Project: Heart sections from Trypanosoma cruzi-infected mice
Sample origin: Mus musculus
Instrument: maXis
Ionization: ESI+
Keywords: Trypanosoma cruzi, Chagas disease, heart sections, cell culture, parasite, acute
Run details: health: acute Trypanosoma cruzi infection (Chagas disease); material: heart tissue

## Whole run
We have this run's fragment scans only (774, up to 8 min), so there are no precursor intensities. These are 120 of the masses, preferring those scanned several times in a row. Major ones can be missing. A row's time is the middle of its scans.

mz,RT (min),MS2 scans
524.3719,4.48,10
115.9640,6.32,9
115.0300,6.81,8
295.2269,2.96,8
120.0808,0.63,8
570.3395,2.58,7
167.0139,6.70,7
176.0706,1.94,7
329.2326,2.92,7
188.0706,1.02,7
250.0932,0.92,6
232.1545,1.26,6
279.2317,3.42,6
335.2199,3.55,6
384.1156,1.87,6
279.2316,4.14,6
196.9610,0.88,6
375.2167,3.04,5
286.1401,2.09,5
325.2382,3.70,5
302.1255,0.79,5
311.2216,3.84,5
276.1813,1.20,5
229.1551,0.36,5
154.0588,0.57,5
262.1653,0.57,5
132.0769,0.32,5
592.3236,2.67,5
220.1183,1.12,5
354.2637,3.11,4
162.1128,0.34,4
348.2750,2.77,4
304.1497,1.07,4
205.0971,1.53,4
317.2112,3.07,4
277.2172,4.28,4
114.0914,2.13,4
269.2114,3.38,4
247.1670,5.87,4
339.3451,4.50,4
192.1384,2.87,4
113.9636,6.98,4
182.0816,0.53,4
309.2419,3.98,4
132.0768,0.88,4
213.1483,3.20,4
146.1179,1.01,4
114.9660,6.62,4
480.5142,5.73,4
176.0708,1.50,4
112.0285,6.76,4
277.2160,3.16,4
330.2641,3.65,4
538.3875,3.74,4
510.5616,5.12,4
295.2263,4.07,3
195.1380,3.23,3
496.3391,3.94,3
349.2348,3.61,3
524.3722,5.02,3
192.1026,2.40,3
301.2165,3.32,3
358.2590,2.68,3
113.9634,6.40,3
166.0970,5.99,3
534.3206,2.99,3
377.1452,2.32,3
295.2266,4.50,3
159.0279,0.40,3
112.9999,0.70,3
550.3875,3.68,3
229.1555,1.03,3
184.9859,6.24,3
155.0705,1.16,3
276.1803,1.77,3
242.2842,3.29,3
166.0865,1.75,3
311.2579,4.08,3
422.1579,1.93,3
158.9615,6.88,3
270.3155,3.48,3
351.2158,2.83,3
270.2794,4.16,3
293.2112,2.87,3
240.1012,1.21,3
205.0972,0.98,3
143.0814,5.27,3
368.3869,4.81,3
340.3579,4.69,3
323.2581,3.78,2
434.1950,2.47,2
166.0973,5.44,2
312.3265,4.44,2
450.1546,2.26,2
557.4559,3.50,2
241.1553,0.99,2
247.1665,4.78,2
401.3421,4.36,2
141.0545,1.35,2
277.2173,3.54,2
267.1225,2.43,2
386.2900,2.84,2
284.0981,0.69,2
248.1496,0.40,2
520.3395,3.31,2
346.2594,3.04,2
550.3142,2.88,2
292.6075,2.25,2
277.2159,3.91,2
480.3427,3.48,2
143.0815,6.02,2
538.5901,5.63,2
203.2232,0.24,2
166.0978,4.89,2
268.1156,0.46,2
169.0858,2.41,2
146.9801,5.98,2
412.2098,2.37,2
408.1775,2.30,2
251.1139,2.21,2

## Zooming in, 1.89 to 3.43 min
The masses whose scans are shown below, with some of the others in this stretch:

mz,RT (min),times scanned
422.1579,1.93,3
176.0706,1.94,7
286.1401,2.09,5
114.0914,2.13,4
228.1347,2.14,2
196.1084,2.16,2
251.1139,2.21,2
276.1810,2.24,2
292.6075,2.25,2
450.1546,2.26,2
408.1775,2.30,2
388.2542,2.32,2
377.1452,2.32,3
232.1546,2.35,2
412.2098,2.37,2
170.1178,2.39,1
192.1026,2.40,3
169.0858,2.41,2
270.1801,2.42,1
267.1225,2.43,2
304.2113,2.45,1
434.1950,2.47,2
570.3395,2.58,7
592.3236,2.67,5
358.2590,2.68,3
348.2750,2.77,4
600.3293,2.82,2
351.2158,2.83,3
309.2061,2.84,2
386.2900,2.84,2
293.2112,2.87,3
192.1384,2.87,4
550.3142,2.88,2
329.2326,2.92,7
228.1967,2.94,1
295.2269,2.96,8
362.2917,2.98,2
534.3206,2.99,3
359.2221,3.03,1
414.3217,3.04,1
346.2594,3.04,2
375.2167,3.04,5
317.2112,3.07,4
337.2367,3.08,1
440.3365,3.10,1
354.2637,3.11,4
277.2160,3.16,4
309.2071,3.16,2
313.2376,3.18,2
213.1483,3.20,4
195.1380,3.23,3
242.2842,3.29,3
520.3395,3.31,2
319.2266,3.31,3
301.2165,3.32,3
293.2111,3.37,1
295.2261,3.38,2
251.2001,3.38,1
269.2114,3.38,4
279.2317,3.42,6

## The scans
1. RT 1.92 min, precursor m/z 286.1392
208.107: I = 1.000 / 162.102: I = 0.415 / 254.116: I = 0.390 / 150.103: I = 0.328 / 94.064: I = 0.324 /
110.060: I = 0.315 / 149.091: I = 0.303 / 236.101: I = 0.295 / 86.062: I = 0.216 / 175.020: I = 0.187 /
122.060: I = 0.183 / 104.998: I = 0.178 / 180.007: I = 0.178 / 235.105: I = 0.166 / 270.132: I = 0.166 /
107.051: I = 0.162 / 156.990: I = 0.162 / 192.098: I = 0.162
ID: Low-mass fragments fit 162.102 C9H12N3+, 122.060 C7H8NO+, 94.064 C6H8N+.

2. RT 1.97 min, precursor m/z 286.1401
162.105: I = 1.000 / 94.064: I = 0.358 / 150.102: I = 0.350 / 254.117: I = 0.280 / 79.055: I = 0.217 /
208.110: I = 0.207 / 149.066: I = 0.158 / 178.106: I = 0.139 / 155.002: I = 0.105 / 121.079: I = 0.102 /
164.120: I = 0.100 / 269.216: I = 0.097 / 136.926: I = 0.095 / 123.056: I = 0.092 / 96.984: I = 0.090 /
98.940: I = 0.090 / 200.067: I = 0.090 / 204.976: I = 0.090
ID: Low-mass fragments fit 150.102 C8H12N3+, 94.064 C6H8N+.

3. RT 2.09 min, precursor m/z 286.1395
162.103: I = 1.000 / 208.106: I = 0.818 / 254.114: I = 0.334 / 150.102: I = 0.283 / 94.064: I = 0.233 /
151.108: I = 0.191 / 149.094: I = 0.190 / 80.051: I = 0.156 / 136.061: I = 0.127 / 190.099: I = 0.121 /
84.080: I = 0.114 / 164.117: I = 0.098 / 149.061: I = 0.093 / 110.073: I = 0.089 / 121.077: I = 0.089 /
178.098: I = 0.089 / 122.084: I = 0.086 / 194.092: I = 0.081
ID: Precursor loses CH4O to 254.114. Low-mass fragments fit 94.064 C6H8N+, 84.080 C5H10N+.

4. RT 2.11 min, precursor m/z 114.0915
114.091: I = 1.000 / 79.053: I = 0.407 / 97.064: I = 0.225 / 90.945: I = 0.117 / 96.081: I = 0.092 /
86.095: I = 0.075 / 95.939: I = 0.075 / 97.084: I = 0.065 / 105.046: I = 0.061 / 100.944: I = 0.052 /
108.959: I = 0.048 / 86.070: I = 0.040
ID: Likely formula C6H11NO ([M+H]+, ion C6H12NO+). This scan alone may not settle the call. (p = 0.89).
Candidates for C6H11NO [M+H]+, with the chance of each:
  27% Caprolactam, OC1=NCCCCC1
  4% Cyclohexanone oxime, ON=C1CCCCC1
  69% something else
Fragment ions:
  m/z 114.091 C6H12NO+ (precursor)
  m/z 97.064 C6H9O+ loss of NH3
  m/z 96.081 C6H10N+ loss of H2O
  m/z 79.053 C6H7+ loss of H2O + NH3

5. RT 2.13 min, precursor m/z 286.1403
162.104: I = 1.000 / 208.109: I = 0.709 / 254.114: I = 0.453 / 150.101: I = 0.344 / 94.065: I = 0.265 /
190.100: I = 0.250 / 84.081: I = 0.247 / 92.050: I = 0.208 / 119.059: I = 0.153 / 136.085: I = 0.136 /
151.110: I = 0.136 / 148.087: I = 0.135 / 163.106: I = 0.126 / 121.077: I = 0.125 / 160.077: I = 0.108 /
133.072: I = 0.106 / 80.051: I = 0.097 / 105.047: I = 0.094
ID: Ranked ion formulas (unconfirmed): C10H25NO6P+ 0.56; C12H20N3O5+ 0.12. If right, neutral C10H24NO6P, [M+H]+. Assuming C10H25NO6P+: fragment formulas: 254.114 C9H21NO5P+, 208.109 C8H19NO3P+, 94.065 C6H8N+, 84.081 C5H10N+. Precursor loses CH4O to 254.114.

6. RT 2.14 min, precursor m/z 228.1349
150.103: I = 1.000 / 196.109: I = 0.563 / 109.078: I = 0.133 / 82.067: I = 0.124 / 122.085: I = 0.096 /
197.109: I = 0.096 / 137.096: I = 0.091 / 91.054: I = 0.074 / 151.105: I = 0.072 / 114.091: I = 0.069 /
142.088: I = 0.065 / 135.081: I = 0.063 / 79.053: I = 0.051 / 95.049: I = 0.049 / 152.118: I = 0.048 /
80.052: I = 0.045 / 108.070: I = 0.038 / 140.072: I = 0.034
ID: Ranked ion formulas (unconfirmed): C8H23NO4P+ 0.15. Precursor loses CH4O to 196.109. Low-mass fragments fit 91.054 C7H7+.

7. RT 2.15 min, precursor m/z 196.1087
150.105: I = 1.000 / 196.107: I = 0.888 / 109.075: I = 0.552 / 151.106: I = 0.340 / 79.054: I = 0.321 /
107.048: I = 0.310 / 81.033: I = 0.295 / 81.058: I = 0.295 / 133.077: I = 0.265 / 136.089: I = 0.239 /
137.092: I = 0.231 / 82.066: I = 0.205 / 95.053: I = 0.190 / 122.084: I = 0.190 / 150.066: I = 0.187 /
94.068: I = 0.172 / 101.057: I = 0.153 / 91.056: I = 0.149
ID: Composition C9H14N3O2+; not identified further. This scan alone may not settle the call.

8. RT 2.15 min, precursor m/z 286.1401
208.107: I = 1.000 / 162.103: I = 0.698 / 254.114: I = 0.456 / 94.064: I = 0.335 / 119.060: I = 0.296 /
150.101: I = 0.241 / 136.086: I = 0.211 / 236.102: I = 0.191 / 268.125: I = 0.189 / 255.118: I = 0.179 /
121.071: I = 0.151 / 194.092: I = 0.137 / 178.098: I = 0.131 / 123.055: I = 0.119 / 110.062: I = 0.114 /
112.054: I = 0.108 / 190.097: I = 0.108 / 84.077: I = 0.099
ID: [M+H]+ of C12H19N3O5; a weak lead is HC Blue 2, O=[N+]([O-])c1cc(N(CCO)CCO)ccc1NCCO or something close to it. (p = 0.56).
Candidates for C12H19N3O5 [M+H]+, with the chance of each:
  45% HC Blue 2, O=[N+]([O-])c1cc(N(CCO)CCO)ccc1NCCO
  55% something else
Fragment ions:
  m/z 254.114 C11H16N3O4+ loss of CH4O
  m/z 236.102 C11H14N3O3+
  m/z 208.107 C10H14N3O2+ loss of C2H6O3
  m/z 194.092 C9H12N3O2+ loss of C3H8O3
  m/z 190.097 C10H12N3O+
  m/z 178.098 C11H14O2+•
  m/z 136.086 C7H10N3+ loss of C5H10O5
  m/z 123.055 C6H7N2O+ loss of C6H13NO4
  m/z 119.060 C7H7N2+ loss of C5H13NO5
  m/z 94.064 C6H8N+ loss of C6H12N2O5

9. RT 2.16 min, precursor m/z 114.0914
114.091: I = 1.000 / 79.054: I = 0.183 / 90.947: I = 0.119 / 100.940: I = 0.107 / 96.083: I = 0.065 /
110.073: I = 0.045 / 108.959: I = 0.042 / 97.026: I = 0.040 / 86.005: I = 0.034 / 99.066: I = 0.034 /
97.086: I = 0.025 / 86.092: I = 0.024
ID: Composition C6H12NO+; not identified further.

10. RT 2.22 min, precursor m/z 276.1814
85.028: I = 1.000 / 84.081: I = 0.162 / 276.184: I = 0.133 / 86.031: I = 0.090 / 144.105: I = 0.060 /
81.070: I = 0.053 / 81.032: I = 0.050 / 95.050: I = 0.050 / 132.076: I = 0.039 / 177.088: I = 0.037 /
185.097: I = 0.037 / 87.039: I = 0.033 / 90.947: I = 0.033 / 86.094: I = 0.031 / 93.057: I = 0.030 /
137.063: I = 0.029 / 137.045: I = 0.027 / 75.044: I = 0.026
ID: Best ion formula, uncertain: C13H26NO5+. (p = 0.50).
Fragment ions:
  m/z 85.028 C4H5O2+ loss of C9H21NO3
  m/z 84.081 C5H10N+ loss of C8H16O5
  m/z 81.070 C6H9+ loss of C7H17NO5

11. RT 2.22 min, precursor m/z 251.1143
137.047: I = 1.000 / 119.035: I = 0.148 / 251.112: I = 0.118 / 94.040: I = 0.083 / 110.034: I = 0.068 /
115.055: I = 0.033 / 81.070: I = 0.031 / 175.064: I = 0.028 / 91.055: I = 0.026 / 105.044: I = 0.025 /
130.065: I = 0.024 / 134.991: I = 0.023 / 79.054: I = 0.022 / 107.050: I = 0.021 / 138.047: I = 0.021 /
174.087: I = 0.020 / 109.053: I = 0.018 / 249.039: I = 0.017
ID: Best ion formula, uncertain: C11H15N4O3+. (p = 0.73).
Candidates for C11H14N4O3 [M+H]+, with the chance of each:
  9% Aristeromycin M, CC1CC(n2cnc3c(=O)[nH]cnc32)C(O)C1O
  7% O=c1[nH]cnc2c1ncn2CC1CCC(CO)O1
  84% something else
Fragment ions:
  m/z 251.112 C11H15N4O3+ (precursor)
  m/z 137.047 C7H7NO2+•
  m/z 119.035 C5H3N4+ loss of C6H12O3
  m/z 110.034 C4H4N3O+ loss of C7H11NO2
  m/z 94.040 C4H4N3+ loss of C7H11NO3

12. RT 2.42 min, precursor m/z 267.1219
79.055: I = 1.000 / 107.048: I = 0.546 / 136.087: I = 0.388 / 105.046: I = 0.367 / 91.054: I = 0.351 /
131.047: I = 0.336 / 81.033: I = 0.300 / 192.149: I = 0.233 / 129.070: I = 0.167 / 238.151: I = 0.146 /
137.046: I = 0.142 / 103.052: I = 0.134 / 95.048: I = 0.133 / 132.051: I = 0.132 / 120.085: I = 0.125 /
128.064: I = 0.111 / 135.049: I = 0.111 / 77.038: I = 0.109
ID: Composition C14H19O5+; not identified further. (p = 0.90).
Fragment ions:
  m/z 136.087 C9H12O+•
  m/z 129.070 C10H9+ loss of C4H10O5
  m/z 107.048 C7H7O+ loss of C7H12O4
  m/z 95.048 C6H7O+ loss of C8H12O4
  m/z 91.054 C7H7+ loss of C7H12O5
  m/z 81.033 C5H5O+ loss of C9H14O4
  m/z 79.055 C6H7+ loss of C8H12O5
  m/z 77.038 C6H5+ loss of C8H14O5

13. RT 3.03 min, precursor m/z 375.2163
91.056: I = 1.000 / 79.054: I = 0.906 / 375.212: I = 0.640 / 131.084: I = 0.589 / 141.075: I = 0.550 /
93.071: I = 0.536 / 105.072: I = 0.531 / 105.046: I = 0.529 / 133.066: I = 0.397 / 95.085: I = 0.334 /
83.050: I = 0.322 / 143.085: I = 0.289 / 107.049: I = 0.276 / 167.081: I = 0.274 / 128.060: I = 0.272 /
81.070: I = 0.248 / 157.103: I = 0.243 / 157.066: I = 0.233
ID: Low-mass fragments fit 143.085 C11H11+, 131.084 C10H11+, 95.085 C7H11+, 83.050 C5H7O+, 81.070 C6H9+, 79.054 C6H7+.

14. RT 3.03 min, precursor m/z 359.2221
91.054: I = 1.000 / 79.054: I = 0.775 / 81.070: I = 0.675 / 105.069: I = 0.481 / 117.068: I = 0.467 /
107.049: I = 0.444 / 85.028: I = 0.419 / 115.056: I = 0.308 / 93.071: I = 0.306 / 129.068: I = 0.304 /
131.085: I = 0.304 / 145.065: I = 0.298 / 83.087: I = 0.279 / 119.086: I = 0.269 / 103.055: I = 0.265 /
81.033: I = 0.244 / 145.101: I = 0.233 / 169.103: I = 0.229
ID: Composition C22H31O4+; not identified further. (p = 1.00).
Fragment ions:
  m/z 145.101 C11H13+
  m/z 145.065 C10H9O+
  m/z 131.085 C10H11+
  m/z 119.086 C9H11+
  m/z 107.049 C7H7O+
  m/z 105.069 C8H9+
  m/z 91.054 C7H7+
  m/z 85.028 C4H5O2+
  m/z 81.070 C6H9+
  m/z 81.033 C5H5O+
  m/z 79.054 C6H7+

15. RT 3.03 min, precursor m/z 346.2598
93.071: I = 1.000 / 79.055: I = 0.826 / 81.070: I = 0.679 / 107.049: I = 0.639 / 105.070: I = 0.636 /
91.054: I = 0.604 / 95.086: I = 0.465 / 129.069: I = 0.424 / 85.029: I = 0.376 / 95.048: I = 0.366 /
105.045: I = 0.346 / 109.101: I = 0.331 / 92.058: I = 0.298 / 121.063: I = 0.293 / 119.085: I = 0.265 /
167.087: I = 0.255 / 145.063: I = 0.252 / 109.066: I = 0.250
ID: Low-mass fragments fit 129.069 C10H9+, 119.085 C9H11+, 109.101 C8H13+, 105.070 C8H9+, 95.086 C7H11+, 91.054 C7H7+, 81.070 C6H9+. Commonly read as 91.054 (benzyl or tropylium), though other structures fit.

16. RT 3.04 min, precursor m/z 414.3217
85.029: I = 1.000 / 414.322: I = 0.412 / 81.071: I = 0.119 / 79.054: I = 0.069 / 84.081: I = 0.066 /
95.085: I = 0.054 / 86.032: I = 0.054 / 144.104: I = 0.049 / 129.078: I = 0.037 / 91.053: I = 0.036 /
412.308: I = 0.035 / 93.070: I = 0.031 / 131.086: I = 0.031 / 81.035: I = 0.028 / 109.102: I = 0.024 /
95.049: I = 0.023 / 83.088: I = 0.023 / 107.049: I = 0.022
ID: Best ion formula, uncertain: C23H44NO5+. (p = 0.87).
Fragment ions:
  m/z 414.322 C23H44NO5+ (precursor)
  m/z 95.085 C7H11+
  m/z 85.029 C4H5O2+
  m/z 84.081 C5H10N+
  m/z 79.054 C6H7+

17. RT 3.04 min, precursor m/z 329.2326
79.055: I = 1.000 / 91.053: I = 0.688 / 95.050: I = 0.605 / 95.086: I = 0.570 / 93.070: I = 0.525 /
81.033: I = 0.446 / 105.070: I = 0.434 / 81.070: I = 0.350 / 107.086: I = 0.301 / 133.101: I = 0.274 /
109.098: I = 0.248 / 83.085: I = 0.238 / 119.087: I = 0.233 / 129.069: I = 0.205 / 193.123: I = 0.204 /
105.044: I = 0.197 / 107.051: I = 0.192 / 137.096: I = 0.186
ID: Best ion formula, uncertain: C18H33O5+. (p = 0.80).
Fragment ions:
  m/z 137.096 C9H13O+ loss of C9H20O4
  m/z 133.101 C10H13+
  m/z 129.069 C10H9+
  m/z 107.086 C8H11+
  m/z 105.070 C8H9+
  m/z 95.086 C7H11+
  m/z 93.070 C7H9+
  m/z 91.053 C7H7+
  m/z 83.085 C6H11+
  m/z 81.070 C6H9+
  m/z 81.033 C5H5O+
  m/z 79.055 C6H7+

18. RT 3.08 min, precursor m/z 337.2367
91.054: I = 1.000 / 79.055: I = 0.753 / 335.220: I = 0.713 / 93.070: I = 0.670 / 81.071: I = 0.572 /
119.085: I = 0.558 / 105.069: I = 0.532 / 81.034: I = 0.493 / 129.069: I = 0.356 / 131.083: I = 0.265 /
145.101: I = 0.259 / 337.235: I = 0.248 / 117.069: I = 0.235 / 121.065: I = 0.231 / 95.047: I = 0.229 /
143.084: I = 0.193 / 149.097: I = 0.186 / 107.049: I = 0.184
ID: Composition C20H33O4+; not identified further. (p = 1.00).
Fragment ions:
  m/z 337.235 C20H33O4+ (precursor)
  m/z 149.097 C10H13O+ loss of C10H20O3
  m/z 145.101 C11H13+ loss of C9H20O4
  m/z 143.084 C11H11+
  m/z 129.069 C10H9+
  m/z 121.065 C8H9O+
  m/z 119.085 C9H11+
  m/z 117.069 C9H9+
  m/z 107.049 C7H7O+
  m/z 93.070 C7H9+
  m/z 91.054 C7H7+
  m/z 81.034 C5H5O+
  m/z 79.055 C6H7+

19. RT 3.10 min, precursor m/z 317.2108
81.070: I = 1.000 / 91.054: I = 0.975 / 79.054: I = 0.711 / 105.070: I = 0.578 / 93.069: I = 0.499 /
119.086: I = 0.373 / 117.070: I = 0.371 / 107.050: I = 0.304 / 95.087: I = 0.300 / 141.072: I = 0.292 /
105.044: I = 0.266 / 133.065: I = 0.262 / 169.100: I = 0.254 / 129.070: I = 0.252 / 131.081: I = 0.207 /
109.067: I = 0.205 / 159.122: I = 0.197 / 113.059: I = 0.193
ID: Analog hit: Norethindrone | C#CC1(O)CCC2C3CCC4=CC(=O)CCC4C3CCC21C | [M+H]+ | delta +18.0106 | +H2O. Ion formula C20H29O3+. The formula is firmer than the structure.
Fragment ions:
  m/z 169.100 C13H13+ loss of C7H16O3
  m/z 133.065 C9H9O+ loss of C11H20O2
  m/z 129.070 C10H9+ loss of C10H20O3
  m/z 119.086 C9H11+ loss of C11H18O3
  m/z 117.070 C9H9+
  m/z 113.059 C6H9O2+
  m/z 107.050 C7H7O+
  m/z 105.070 C8H9+
  m/z 93.069 C7H9+
  m/z 91.054 C7H7+
  m/z 81.070 C6H9+
  m/z 79.054 C6H7+

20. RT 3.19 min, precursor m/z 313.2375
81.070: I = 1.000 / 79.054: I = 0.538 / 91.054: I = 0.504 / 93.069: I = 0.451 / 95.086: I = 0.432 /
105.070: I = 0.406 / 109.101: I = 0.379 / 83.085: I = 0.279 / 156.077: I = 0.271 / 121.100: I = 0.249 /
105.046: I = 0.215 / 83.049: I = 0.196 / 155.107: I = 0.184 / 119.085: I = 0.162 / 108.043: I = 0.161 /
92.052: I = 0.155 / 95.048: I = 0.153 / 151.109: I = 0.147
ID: Composition C18H33O4+; not identified further. (p = 0.99).
Fragment ions:
  m/z 155.107 C9H15O2+ loss of C9H18O2
  m/z 121.100 C9H13+ loss of C9H20O4
  m/z 119.085 C9H11+
  m/z 109.101 C8H13+
  m/z 105.070 C8H9+
  m/z 95.086 C7H11+
  m/z 95.048 C6H7O+
  m/z 93.069 C7H9+
  m/z 91.054 C7H7+
  m/z 83.085 C6H11+
  m/z 83.049 C5H7O+
  m/z 81.070 C6H9+
  m/z 79.054 C6H7+

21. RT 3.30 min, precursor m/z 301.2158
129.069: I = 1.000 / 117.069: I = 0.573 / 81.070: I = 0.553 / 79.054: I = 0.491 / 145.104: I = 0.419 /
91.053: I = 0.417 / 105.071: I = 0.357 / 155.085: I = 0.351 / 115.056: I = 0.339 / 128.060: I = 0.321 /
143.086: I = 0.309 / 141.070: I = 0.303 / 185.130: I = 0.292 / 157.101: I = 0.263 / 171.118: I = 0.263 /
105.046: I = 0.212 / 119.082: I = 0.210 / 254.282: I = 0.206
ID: Composition C20H29O2+; not identified further. (p = 1.00).
Fragment ions:
  m/z 157.101 C12H13+ loss of C8H16O2
  m/z 155.085 C12H11+ loss of C8H18O2
  m/z 143.086 C11H11+ loss of C9H18O2
  m/z 141.070 C11H9+ loss of C9H20O2
  m/z 129.069 C10H9+ loss of C10H20O2
  m/z 117.069 C9H9+ loss of C11H20O2
  m/z 81.070 C6H9+
  m/z 79.054 C6H7+

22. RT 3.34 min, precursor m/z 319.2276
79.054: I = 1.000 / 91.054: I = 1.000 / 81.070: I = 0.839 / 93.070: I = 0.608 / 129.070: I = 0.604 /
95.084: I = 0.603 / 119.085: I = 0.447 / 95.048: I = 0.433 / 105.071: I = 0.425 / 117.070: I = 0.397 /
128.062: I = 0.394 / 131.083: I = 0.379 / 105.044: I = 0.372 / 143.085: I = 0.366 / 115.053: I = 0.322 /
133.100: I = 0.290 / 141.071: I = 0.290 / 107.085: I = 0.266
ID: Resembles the [M+H]+ spectrum of androstanedione (CC12CCC3C(CCC4CC(=O)CCC43C)C1CCC2=O, m/z 289.2162); the precursor differs by +CH2O. Likely C20H30O3, observed as [M+H]+. The scaffold is a hypothesis.
Fragment ions:
  m/z 143.085 C11H11+ loss of C9H20O3
  m/z 133.100 C10H13+ loss of C10H18O3
  m/z 129.070 C10H9+ loss of C10H22O3
  m/z 128.062 C10H8+•
  m/z 119.085 C9H11+
  m/z 117.070 C9H9+
  m/z 115.053 C9H7+
  m/z 107.085 C8H11+
  m/z 95.048 C6H7O+
  m/z 93.070 C7H9+
  m/z 91.054 C7H7+
  m/z 81.070 C6H9+
  m/z 79.054 C6H7+

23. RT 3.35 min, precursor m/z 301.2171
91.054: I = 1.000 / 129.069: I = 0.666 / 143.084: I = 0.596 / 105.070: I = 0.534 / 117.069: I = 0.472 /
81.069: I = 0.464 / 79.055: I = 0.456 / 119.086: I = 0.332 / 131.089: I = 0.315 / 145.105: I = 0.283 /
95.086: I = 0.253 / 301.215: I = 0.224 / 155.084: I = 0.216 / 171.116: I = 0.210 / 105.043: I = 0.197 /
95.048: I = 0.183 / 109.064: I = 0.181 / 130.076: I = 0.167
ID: Appears at about the same time as scan 22, and the two masses fit one molecule, C20H30O3, as [M+H]+ there and [M+H-H2O]+ here. So this ion is probably C20H29O2+.
Candidates for C20H28O2 [M+H]+, with the chance of each:
  10% Etynodiol, C#CC1(O)CCC2C3CCC4=CC(O)CCC4C3CCC21C
  90% something else
Fragment ions:
  m/z 301.215 C20H29O2+ (precursor)
  m/z 171.116 C13H15+ loss of C7H14O2
  m/z 155.084 C12H11+ loss of C8H18O2
  m/z 129.069 C10H9+ loss of C10H20O2
  m/z 119.086 C9H11+ loss of C11H18O2
  m/z 117.069 C9H9+ loss of C11H20O2
  m/z 109.064 C7H9O+ loss of C13H20O
  m/z 105.070 C8H9+ loss of C12H20O2
  m/z 95.086 C7H11+
  m/z 91.054 C7H7+
  m/z 81.069 C6H9+

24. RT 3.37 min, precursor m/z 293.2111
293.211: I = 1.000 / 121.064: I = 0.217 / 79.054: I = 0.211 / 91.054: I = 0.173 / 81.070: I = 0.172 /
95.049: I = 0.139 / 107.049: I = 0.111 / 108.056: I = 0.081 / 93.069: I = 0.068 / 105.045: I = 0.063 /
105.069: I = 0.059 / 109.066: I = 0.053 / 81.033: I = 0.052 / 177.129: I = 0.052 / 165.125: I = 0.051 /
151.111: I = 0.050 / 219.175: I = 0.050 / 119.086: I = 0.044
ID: Composition C18H29O3+; not identified further. (p = 1.00).
Candidates for C18H28O3 [M+H]+, with the chance of each:
  15% FA 18:4+1O, CCC=CCC1C(=O)C=CC1CCCCCCCC(=O)O
  85% something else
Fragment ions:
  m/z 293.211 C18H29O3+ (precursor)
  m/z 219.175 C15H23O+ loss of C3H6O2
  m/z 151.111 C10H15O+ loss of C8H14O2
  m/z 121.064 C8H9O+ loss of C10H20O2
  m/z 108.056 C7H8O+•
  m/z 107.049 C7H7O+ loss of C11H22O2
  m/z 105.069 C8H9+ loss of C10H20O3
  m/z 95.049 C6H7O+ loss of C12H22O2
  m/z 91.054 C7H7+
  m/z 81.070 C6H9+
  m/z 81.033 C5H5O+
  m/z 79.054 C6H7+

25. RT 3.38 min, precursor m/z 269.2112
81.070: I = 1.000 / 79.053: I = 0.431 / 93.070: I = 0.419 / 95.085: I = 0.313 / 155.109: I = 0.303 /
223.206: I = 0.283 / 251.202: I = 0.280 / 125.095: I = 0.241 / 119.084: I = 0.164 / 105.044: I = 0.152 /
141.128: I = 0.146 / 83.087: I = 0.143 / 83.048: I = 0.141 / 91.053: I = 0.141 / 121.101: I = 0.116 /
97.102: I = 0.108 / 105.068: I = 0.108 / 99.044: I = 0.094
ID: Composition C16H29O3+; not identified further. (p = 0.99).
Fragment ions:
  m/z 223.206 C15H27O+ loss of CH2O2
  m/z 141.128 C9H17O+ loss of C7H12O2
  m/z 125.095 C8H13O+ loss of C8H16O2
  m/z 121.101 C9H13+ loss of C7H16O3
  m/z 99.044 C5H7O2+ loss of C11H22O
  m/z 95.085 C7H11+ loss of C9H18O3
  m/z 93.070 C7H9+ loss of C9H20O3
  m/z 81.070 C6H9+ loss of C10H20O3
  m/z 79.053 C6H7+ loss of C10H22O3

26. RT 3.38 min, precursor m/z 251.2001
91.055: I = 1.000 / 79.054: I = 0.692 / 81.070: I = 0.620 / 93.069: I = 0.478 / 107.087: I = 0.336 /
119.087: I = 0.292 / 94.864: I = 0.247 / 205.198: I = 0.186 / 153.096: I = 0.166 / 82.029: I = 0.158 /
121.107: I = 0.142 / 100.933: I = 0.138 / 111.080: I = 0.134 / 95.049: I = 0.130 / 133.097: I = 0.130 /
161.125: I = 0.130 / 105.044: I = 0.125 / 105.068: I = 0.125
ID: Composition C16H27O2+; not identified further. (p = 0.94).
Fragment ions:
  m/z 111.080 C7H11O+ loss of C9H16O
  m/z 95.049 C6H7O+ loss of C10H20O
  m/z 93.069 C7H9+ loss of C9H18O2
  m/z 91.055 C7H7+ loss of C9H20O2
  m/z 81.070 C6H9+ loss of C10H18O2
  m/z 79.054 C6H7+ loss of C10H20O2

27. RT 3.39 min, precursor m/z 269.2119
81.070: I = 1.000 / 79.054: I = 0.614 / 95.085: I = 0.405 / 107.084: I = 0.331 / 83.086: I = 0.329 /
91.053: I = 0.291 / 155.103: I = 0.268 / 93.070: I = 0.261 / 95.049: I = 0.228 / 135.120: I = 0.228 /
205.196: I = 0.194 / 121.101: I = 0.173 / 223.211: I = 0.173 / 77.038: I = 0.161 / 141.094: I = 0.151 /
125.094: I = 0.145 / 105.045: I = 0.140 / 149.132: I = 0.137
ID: Composition C16H29O3+; not identified further. (p = 0.99).
Fragment ions:
  m/z 149.132 C11H17+ loss of C5H12O3
  m/z 121.101 C9H13+ loss of C7H16O3
  m/z 107.084 C8H11+ loss of C8H18O3
  m/z 95.085 C7H11+ loss of C9H18O3
  m/z 95.049 C6H7O+ loss of C10H22O2
  m/z 93.070 C7H9+ loss of C9H20O3
  m/z 91.053 C7H7+
  m/z 83.086 C6H11+ loss of C10H18O3
  m/z 81.070 C6H9+ loss of C10H20O3
  m/z 79.054 C6H7+ loss of C10H22O3
  m/z 77.038 C6H5+

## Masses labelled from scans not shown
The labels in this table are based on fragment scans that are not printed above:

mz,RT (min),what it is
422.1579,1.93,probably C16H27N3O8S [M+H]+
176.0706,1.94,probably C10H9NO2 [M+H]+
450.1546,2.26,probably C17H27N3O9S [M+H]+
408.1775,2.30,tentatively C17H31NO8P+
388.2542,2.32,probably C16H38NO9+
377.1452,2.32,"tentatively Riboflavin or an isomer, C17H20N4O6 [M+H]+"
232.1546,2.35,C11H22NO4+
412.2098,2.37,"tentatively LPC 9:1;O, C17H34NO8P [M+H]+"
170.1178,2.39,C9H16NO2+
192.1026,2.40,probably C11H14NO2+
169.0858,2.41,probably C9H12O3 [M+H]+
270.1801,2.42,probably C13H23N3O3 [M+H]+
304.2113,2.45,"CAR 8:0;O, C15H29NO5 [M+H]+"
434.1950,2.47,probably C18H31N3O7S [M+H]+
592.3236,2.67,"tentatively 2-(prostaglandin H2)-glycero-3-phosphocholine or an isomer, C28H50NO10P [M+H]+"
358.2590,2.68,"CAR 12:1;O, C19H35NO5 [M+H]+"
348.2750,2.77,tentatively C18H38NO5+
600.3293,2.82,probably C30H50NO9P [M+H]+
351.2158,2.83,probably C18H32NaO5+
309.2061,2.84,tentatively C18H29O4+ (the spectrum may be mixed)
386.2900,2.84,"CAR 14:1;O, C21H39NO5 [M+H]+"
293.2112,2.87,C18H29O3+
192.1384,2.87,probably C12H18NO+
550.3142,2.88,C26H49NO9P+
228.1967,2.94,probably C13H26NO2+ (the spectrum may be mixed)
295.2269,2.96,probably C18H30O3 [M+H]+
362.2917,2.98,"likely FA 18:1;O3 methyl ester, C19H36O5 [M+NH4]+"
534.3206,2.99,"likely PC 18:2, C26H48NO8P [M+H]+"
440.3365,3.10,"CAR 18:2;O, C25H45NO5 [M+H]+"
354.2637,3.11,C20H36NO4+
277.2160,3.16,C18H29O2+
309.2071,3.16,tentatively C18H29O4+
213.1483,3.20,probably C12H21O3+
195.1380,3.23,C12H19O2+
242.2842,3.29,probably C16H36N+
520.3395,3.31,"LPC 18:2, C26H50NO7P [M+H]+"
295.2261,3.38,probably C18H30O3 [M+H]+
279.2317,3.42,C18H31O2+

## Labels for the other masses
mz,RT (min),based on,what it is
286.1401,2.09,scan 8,"tentatively HC Blue 2 or an isomer, C12H19N3O5 [M+H]+, usually a lab contaminant"
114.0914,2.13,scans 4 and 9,probably C6H11NO [M+H]+
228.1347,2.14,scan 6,unknown
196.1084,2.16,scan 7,probably C9H14N3O2+
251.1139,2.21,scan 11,tentatively C11H15N4O3+
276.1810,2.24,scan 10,tentatively C13H26NO5+
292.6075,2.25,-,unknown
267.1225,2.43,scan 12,C14H19O5+
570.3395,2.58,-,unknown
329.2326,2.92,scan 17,tentatively C18H33O5+
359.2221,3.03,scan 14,C22H31O4+
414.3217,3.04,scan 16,tentatively C23H44NO5+
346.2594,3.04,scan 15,unknown
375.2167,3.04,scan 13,unknown
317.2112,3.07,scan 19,C20H29O3+
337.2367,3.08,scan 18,C20H33O4+
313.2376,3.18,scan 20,C18H33O4+
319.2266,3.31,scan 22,probably C20H30O3 [M+H]+
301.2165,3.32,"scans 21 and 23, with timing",probably [M+H-H2O]+ of the molecule that gives 319.2266 (C20H30O3)
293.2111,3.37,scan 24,C18H29O3+
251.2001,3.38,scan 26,C16H27O2+
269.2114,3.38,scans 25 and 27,C16H29O3+

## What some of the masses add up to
- At 3.31 min, 2 masses probably come from one molecule, C20H30O3: 319.2266 [M+H]+ and 301.2165 [M+H-H2O]+.